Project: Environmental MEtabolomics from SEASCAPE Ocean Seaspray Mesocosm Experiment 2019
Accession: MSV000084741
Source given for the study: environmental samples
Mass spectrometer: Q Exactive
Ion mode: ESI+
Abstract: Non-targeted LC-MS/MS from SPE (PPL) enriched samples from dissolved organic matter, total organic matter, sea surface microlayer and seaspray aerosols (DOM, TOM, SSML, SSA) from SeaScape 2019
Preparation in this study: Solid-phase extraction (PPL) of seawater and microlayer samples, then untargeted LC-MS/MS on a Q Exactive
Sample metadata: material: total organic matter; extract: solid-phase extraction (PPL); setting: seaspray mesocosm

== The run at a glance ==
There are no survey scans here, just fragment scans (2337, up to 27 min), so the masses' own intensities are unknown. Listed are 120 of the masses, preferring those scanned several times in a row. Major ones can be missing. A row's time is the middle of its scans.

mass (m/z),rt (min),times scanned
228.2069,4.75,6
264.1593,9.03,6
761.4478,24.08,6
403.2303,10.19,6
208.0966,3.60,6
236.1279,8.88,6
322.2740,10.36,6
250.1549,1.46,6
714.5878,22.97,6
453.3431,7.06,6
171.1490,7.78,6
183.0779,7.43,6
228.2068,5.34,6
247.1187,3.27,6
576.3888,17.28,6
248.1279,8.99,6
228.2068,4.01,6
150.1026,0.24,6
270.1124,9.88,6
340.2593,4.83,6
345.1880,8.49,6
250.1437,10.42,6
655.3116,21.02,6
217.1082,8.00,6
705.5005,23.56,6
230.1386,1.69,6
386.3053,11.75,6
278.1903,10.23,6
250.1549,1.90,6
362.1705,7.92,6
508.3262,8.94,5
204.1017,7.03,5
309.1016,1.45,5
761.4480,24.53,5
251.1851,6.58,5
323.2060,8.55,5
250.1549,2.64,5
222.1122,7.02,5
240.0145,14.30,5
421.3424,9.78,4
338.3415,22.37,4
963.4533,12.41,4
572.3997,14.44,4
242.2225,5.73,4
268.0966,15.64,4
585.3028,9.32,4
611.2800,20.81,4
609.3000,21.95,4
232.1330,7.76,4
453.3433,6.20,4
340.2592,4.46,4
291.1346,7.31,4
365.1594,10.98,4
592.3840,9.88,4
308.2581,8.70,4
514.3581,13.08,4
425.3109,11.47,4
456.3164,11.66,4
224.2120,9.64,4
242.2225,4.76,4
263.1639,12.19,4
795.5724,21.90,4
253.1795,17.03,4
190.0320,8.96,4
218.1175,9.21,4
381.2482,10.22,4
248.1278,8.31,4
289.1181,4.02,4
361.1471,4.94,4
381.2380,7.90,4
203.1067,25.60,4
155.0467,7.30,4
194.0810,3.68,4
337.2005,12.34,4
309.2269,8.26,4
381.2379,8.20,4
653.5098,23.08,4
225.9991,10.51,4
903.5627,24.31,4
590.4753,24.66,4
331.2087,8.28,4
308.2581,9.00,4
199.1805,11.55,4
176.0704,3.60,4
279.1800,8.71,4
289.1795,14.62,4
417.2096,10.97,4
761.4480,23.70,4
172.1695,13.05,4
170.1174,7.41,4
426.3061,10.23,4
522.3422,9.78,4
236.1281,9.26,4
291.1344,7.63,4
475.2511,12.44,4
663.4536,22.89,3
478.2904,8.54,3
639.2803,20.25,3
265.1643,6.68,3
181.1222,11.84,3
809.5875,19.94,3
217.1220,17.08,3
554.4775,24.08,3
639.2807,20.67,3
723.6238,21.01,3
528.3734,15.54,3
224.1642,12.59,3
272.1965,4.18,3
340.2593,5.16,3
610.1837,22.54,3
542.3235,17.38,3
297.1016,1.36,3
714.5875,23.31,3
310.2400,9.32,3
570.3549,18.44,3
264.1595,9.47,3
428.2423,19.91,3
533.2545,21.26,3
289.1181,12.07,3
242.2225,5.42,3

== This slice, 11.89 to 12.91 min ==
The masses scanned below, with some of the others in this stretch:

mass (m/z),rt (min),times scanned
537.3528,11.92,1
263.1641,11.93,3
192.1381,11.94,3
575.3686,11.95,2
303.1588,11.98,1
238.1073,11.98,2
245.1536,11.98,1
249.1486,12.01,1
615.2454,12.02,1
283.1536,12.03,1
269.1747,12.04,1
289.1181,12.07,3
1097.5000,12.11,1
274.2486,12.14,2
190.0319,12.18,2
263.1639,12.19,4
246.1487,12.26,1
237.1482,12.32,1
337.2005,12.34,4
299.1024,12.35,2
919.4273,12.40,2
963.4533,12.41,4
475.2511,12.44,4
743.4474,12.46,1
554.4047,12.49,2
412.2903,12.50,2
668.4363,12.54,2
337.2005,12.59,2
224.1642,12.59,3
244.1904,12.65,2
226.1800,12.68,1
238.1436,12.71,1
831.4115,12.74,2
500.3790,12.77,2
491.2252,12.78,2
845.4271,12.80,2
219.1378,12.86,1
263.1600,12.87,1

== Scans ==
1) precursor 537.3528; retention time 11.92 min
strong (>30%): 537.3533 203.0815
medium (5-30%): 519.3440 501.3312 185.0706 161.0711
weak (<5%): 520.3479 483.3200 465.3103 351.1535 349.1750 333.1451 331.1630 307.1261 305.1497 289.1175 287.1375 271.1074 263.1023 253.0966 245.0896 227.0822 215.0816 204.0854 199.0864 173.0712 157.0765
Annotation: Ion C29H49N2O7+, likely [M+H]+ of C29H48N2O7; structure open.
Peak formulas, by exact mass: 161.0711 C9H9N2O+; 173.0712 C10H9N2O+; 185.0706 C11H9N2O+; 203.0815 C11H11N2O2+; 253.0966 C15H13N2O2+; 263.1023 C13H15N2O4+; 271.1074 C15H15N2O3+; 289.1175 C15H17N2O4+; 305.1497 C16H21N2O4+; 349.1750 C18H25N2O5+; 483.3200 C29H43N2O4+ loss of 3 H2O; 501.3312 C29H45N2O5+ loss of 2 H2O; 519.3440 C29H47N2O6+ loss of H2O; 537.3533 C29H49N2O7+ precursor

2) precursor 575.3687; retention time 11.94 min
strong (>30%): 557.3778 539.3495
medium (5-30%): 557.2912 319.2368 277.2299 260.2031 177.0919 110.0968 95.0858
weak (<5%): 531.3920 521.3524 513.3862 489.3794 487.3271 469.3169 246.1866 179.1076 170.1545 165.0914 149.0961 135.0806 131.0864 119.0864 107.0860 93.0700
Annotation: Best ion formula, uncertain: C32H51N2O7+. This scan alone may not settle the call.

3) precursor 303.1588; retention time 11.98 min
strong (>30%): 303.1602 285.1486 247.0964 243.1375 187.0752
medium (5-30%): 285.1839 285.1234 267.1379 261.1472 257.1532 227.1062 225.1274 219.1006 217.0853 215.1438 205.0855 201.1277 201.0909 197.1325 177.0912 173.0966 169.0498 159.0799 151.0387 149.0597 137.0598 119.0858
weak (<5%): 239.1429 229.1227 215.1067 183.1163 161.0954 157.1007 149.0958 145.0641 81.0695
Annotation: Ion formula C18H23O4+; adduct and structure open.
Peak formulas, by exact mass: 81.0695 C6H9+; 119.0858 C9H11+; 137.0598 C8H9O2+; 145.0641 C10H9O+; 149.0597 C9H9O2+; 149.0958 C10H13O+; 151.0387 C8H7O3+; 157.1007 C12H13+; 159.0799 C11H11O+; 161.0954 C11H13O+; 169.0498 C8H9O4+; 173.0966 C12H13O+; 177.0912 C11H13O2+; 183.1163 C14H15+; 187.0752 C12H11O2+; 197.1325 C15H17+; 201.0909 C13H13O2+; 201.1277 C14H17O+; 205.0855 C12H13O3+ loss of C6H10O; 215.1067 C14H15O2+ loss of C4H8O2; 215.1438 C15H19O+ loss of C3H4O3; 217.0853 C13H13O3+ loss of C5H10O; 219.1006 C13H15O3+ loss of C5H8O; 225.1274 C16H17O+ loss of C2H6O3; 227.1062 C15H15O2+ loss of C3H8O2; 229.1227 C15H17O2+ loss of C3H6O2; 239.1429 C17H19O+ loss of CH2O2 + H2O; 243.1375 C16H19O2+ loss of C2H4O2; 247.0964 C14H15O4+ loss of C4H8; 257.1532 C17H21O2+ loss of CH2O2; 267.1379 C18H19O2+ loss of 2 H2O; 285.1486 C18H21O3+ loss of H2O; 303.1602 C18H23O4+ precursor

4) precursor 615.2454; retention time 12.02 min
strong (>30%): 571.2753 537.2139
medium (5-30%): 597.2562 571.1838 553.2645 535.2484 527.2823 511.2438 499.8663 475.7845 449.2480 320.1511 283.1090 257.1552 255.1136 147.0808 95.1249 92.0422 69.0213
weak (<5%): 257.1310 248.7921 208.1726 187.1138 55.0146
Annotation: Ion formula C33H35N4O8+; adduct and structure open. This scan alone may not settle the call. Much of the strong signal is not assigned to this ion.

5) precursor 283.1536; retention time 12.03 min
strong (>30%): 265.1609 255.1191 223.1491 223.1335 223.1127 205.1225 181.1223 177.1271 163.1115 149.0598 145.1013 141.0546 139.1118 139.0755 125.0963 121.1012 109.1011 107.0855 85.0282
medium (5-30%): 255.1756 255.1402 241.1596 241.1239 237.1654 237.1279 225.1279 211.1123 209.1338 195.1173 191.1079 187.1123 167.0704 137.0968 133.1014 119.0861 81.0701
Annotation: Ion C15H23O5+, likely [M+H]+ of C15H22O5; structure open.
Peak formulas, by exact mass: 81.0701 C6H9+; 85.0282 C4H5O2+; 107.0855 C8H11+; 109.1011 C8H13+; 119.0861 C9H11+; 121.1012 C9H13+; 125.0963 C8H13O+; 133.1014 C10H13+; 137.0968 C9H13O+; 139.0755 C8H11O2+; 139.1118 C9H15O+; 141.0546 C7H9O3+; 145.1013 C11H13+; 149.0598 C9H9O2+; 163.1115 C11H15O+; 167.0704 C9H11O3+; 177.1271 C12H17O+; 181.1223 C11H17O2+; 187.1123 C13H15O+; 205.1225 C13H17O2+ loss of C2H6O3; 211.1123 C15H15O+; 223.1335 C13H19O3+ loss of C2H4O2
Ranked candidates for C15H22O5 [M+H]+: CC(=O)OC1CC(C)(C)C2(OC(C)=CC2=O)C(C)(O)C1 (in silico): 8%; CC(=O)OC1CC(=O)C(=O)C(C)=CC(C)(C)C(C)(O)C1: 4%; something else: 88%

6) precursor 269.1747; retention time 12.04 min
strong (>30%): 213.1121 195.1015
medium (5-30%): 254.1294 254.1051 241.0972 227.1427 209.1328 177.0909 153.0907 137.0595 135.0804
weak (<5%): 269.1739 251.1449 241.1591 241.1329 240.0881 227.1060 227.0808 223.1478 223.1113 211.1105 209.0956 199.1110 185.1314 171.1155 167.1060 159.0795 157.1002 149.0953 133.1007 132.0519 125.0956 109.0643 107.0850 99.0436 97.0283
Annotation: Ion C15H25O4+, likely [M+H]+ of C15H24O4; structure open.
Peak formulas, by exact mass: 97.0283 C5H5O2+; 107.0850 C8H11+; 135.0804 C9H11O+; 137.0595 C8H9O2+; 153.0907 C9H13O2+; 195.1015 C11H15O3+ loss of C4H10O; 213.1121 C11H17O4+ loss of C4H8; 269.1739 C15H25O4+ precursor

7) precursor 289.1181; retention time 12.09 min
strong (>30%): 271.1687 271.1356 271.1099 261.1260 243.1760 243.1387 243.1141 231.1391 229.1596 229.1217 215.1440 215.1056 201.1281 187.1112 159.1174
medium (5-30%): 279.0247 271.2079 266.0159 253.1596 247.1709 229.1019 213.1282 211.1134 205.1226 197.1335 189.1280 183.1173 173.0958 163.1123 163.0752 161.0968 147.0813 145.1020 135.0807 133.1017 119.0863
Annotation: Best ion formula, uncertain: C15H17N2O4+. This scan alone may not settle the call.

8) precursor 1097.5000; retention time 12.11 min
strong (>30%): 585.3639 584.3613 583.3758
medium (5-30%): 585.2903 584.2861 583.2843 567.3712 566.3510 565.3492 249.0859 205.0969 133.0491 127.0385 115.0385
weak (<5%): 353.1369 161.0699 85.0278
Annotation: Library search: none. No confident formula. By mass alone: 127.0385 C6H7O3+, 115.0385 C5H7O3+.

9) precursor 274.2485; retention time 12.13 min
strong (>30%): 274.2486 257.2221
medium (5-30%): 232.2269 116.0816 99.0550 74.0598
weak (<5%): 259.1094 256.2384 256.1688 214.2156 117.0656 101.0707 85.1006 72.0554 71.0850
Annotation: Ion C14H32N3O2+, likely [M+H]+ of C14H31N3O2; structure open.
Peak formulas, by exact mass: 74.0598 C3H8NO+; 99.0550 C4H7N2O+; 101.0707 C4H9N2O+; 116.0816 C4H10N3O+; 117.0656 C4H9N2O2+; 232.2269 C13H30NO2+ loss of CH2N2; 257.2221 C14H29N2O2+ loss of NH3; 274.2486 C14H32N3O2+ precursor
Ranked candidates for C14H31N3O2 [M+H]+: 2-(3-decoxy-2-hydroxypropyl)guanidine, CCCCCCCCCCOCC(O)CN=C(N)N: 48%; something else: 52%

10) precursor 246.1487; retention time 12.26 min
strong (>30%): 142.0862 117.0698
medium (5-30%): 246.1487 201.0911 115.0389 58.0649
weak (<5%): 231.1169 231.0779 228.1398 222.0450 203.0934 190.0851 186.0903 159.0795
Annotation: Ion formula C15H20NO2+; adduct and structure open.
Peak formulas, by exact mass: 58.0649 C3H8N+; 117.0698 C9H9+; 142.0862 C7H12NO2+; 201.0911 C13H13O2+ loss of C2H7N; 246.1487 C15H20NO2+ precursor

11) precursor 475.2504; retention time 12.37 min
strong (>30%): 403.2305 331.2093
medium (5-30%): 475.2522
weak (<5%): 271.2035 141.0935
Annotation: Best ion formula, uncertain: C21H40NaO10+.
Peak formulas, by exact mass: 331.2093 C15H32NaO6+; 403.2305 C18H36NaO8+ loss of C3H4O2; 475.2522 C21H40NaO10+ precursor
Ranked candidates for C21H40O10 [M+Na]+: CCCCCC(=O)OCCOCCOCCOCCOCCOCCOCCC(=O)O: 10%; C=CC(=O)OCCOCCOCCOCCOCCOCCOCCOCCOCC: 4%; something else: 86%

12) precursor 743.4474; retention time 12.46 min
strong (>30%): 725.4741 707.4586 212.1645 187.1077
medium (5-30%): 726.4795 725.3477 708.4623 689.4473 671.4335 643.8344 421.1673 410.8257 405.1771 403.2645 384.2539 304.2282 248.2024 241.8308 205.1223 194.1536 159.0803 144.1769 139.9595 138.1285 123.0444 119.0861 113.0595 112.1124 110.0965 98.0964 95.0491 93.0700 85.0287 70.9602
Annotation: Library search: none. No confident formula. By mass alone: 123.0444 C7H7O2+, 113.0595 C6H9O2+, 112.1124 C7H14N+, 110.0965 C7H12N+, 98.0964 C6H12N+, 95.0491 C6H7O+, 93.0700 C7H9+, 85.0287 C4H5O2+.

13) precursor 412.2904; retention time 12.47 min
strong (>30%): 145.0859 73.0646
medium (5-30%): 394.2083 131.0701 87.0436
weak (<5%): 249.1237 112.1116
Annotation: Best ion formula, uncertain: C19H42NO8+.
Peak formulas, by exact mass: 73.0646 C4H9O+; 87.0436 C4H7O2+; 131.0701 C6H11O3+; 145.0859 C7H13O3+

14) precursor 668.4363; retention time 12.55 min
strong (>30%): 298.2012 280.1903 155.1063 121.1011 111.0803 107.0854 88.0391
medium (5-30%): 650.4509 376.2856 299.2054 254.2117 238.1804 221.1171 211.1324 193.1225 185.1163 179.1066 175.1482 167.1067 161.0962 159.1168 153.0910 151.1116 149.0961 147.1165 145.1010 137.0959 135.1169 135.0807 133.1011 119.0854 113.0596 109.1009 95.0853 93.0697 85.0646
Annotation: Best ion formula, uncertain: C36H62NO10+.
Peak formulas, by exact mass: 85.0646 C5H9O+; 88.0391 C3H6NO2+; 93.0697 C7H9+; 95.0853 C7H11+; 107.0854 C8H11+; 109.1009 C8H13+; 111.0803 C7H11O+; 113.0596 C6H9O2+; 119.0854 C9H11+; 121.1011 C9H13+; 133.1011 C10H13+; 135.0807 C9H11O+; 135.1169 C10H15+; 137.0959 C9H13O+; 145.1010 C11H13+; 147.1165 C11H15+; 149.0961 C10H13O+; 151.1116 C10H15O+; 153.0910 C9H13O2+; 155.1063 C9H15O2+; 159.1168 C12H15+; 161.0962 C11H13O+; 167.1067 C10H15O2+; 175.1482 C13H19+; 179.1066 C11H15O2+; 185.1163 C10H17O3+; 193.1225 C12H17O2+; 211.1324 C12H19O3+; 221.1171 C13H17O3+; 238.1804 C14H24NO2+; 254.2117 C15H28NO2+; 280.1903 C16H26NO3+; 298.2012 C16H28NO4+; 376.2856 C23H38NO3+

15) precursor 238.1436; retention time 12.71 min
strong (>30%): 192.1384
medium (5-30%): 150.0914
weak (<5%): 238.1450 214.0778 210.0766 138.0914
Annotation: Ion C13H20NO3+, likely [M+H]+ of C13H19NO3; structure open.
Peak formulas, by exact mass: 150.0914 C9H12NO+ loss of C4H8O2; 192.1384 C12H18NO+ loss of CH2O2; 238.1450 C13H20NO3+ precursor

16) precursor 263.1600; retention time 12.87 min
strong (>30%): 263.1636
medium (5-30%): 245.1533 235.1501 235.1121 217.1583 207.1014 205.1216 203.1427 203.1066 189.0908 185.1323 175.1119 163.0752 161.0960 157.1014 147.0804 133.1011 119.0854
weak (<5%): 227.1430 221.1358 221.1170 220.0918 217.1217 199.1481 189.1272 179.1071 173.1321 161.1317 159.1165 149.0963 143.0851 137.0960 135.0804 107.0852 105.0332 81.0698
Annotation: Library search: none. No confident formula. By mass alone: 137.0960 C9H13O+, 107.0852 C8H11+, 81.0698 C6H9+.

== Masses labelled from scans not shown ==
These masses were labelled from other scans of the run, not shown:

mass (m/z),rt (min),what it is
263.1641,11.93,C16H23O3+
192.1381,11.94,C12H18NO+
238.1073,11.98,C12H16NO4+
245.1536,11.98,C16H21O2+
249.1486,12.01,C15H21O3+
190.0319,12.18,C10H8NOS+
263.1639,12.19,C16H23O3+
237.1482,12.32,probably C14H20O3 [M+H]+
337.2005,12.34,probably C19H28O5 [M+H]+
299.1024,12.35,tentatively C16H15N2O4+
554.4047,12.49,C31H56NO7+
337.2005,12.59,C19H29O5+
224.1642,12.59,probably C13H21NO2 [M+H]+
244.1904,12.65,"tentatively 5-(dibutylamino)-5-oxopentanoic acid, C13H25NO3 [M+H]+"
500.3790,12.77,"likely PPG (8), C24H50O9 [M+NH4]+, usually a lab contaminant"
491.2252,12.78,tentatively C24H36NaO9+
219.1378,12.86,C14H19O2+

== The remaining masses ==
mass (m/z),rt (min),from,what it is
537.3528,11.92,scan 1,probably C29H48N2O7 [M+H]+
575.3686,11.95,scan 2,tentatively C32H51N2O7+
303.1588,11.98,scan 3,C18H23O4+
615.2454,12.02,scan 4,probably C33H35N4O8+ (the spectrum may be mixed)
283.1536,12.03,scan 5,probably C15H22O5 [M+H]+
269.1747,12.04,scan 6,probably C15H24O4 [M+H]+
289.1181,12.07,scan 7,tentatively C15H17N2O4+
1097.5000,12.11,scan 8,no label
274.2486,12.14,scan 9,probably C14H31N3O2 [M+H]+
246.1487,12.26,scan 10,C15H20NO2+
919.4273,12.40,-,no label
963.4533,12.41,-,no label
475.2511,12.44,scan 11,tentatively C21H40NaO10+
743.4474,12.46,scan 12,no label
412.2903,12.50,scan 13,tentatively C19H42NO8+
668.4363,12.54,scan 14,tentatively C36H62NO10+
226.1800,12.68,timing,probably [M+H-H2O]+ of the molecule that gives 244.1904 (tentatively 5-(dibutylamino)-5-oxopentanoic acid)
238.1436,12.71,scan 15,probably C13H19NO3 [M+H]+
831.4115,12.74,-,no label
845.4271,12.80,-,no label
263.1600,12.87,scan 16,no label

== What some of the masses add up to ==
- At 12.65 min, 2 masses probably come from one molecule, tentatively 5-(dibutylamino)-5-oxopentanoic acid (C13H25NO3): 244.1904 [M+H]+ and 226.1800 [M+H-H2O]+.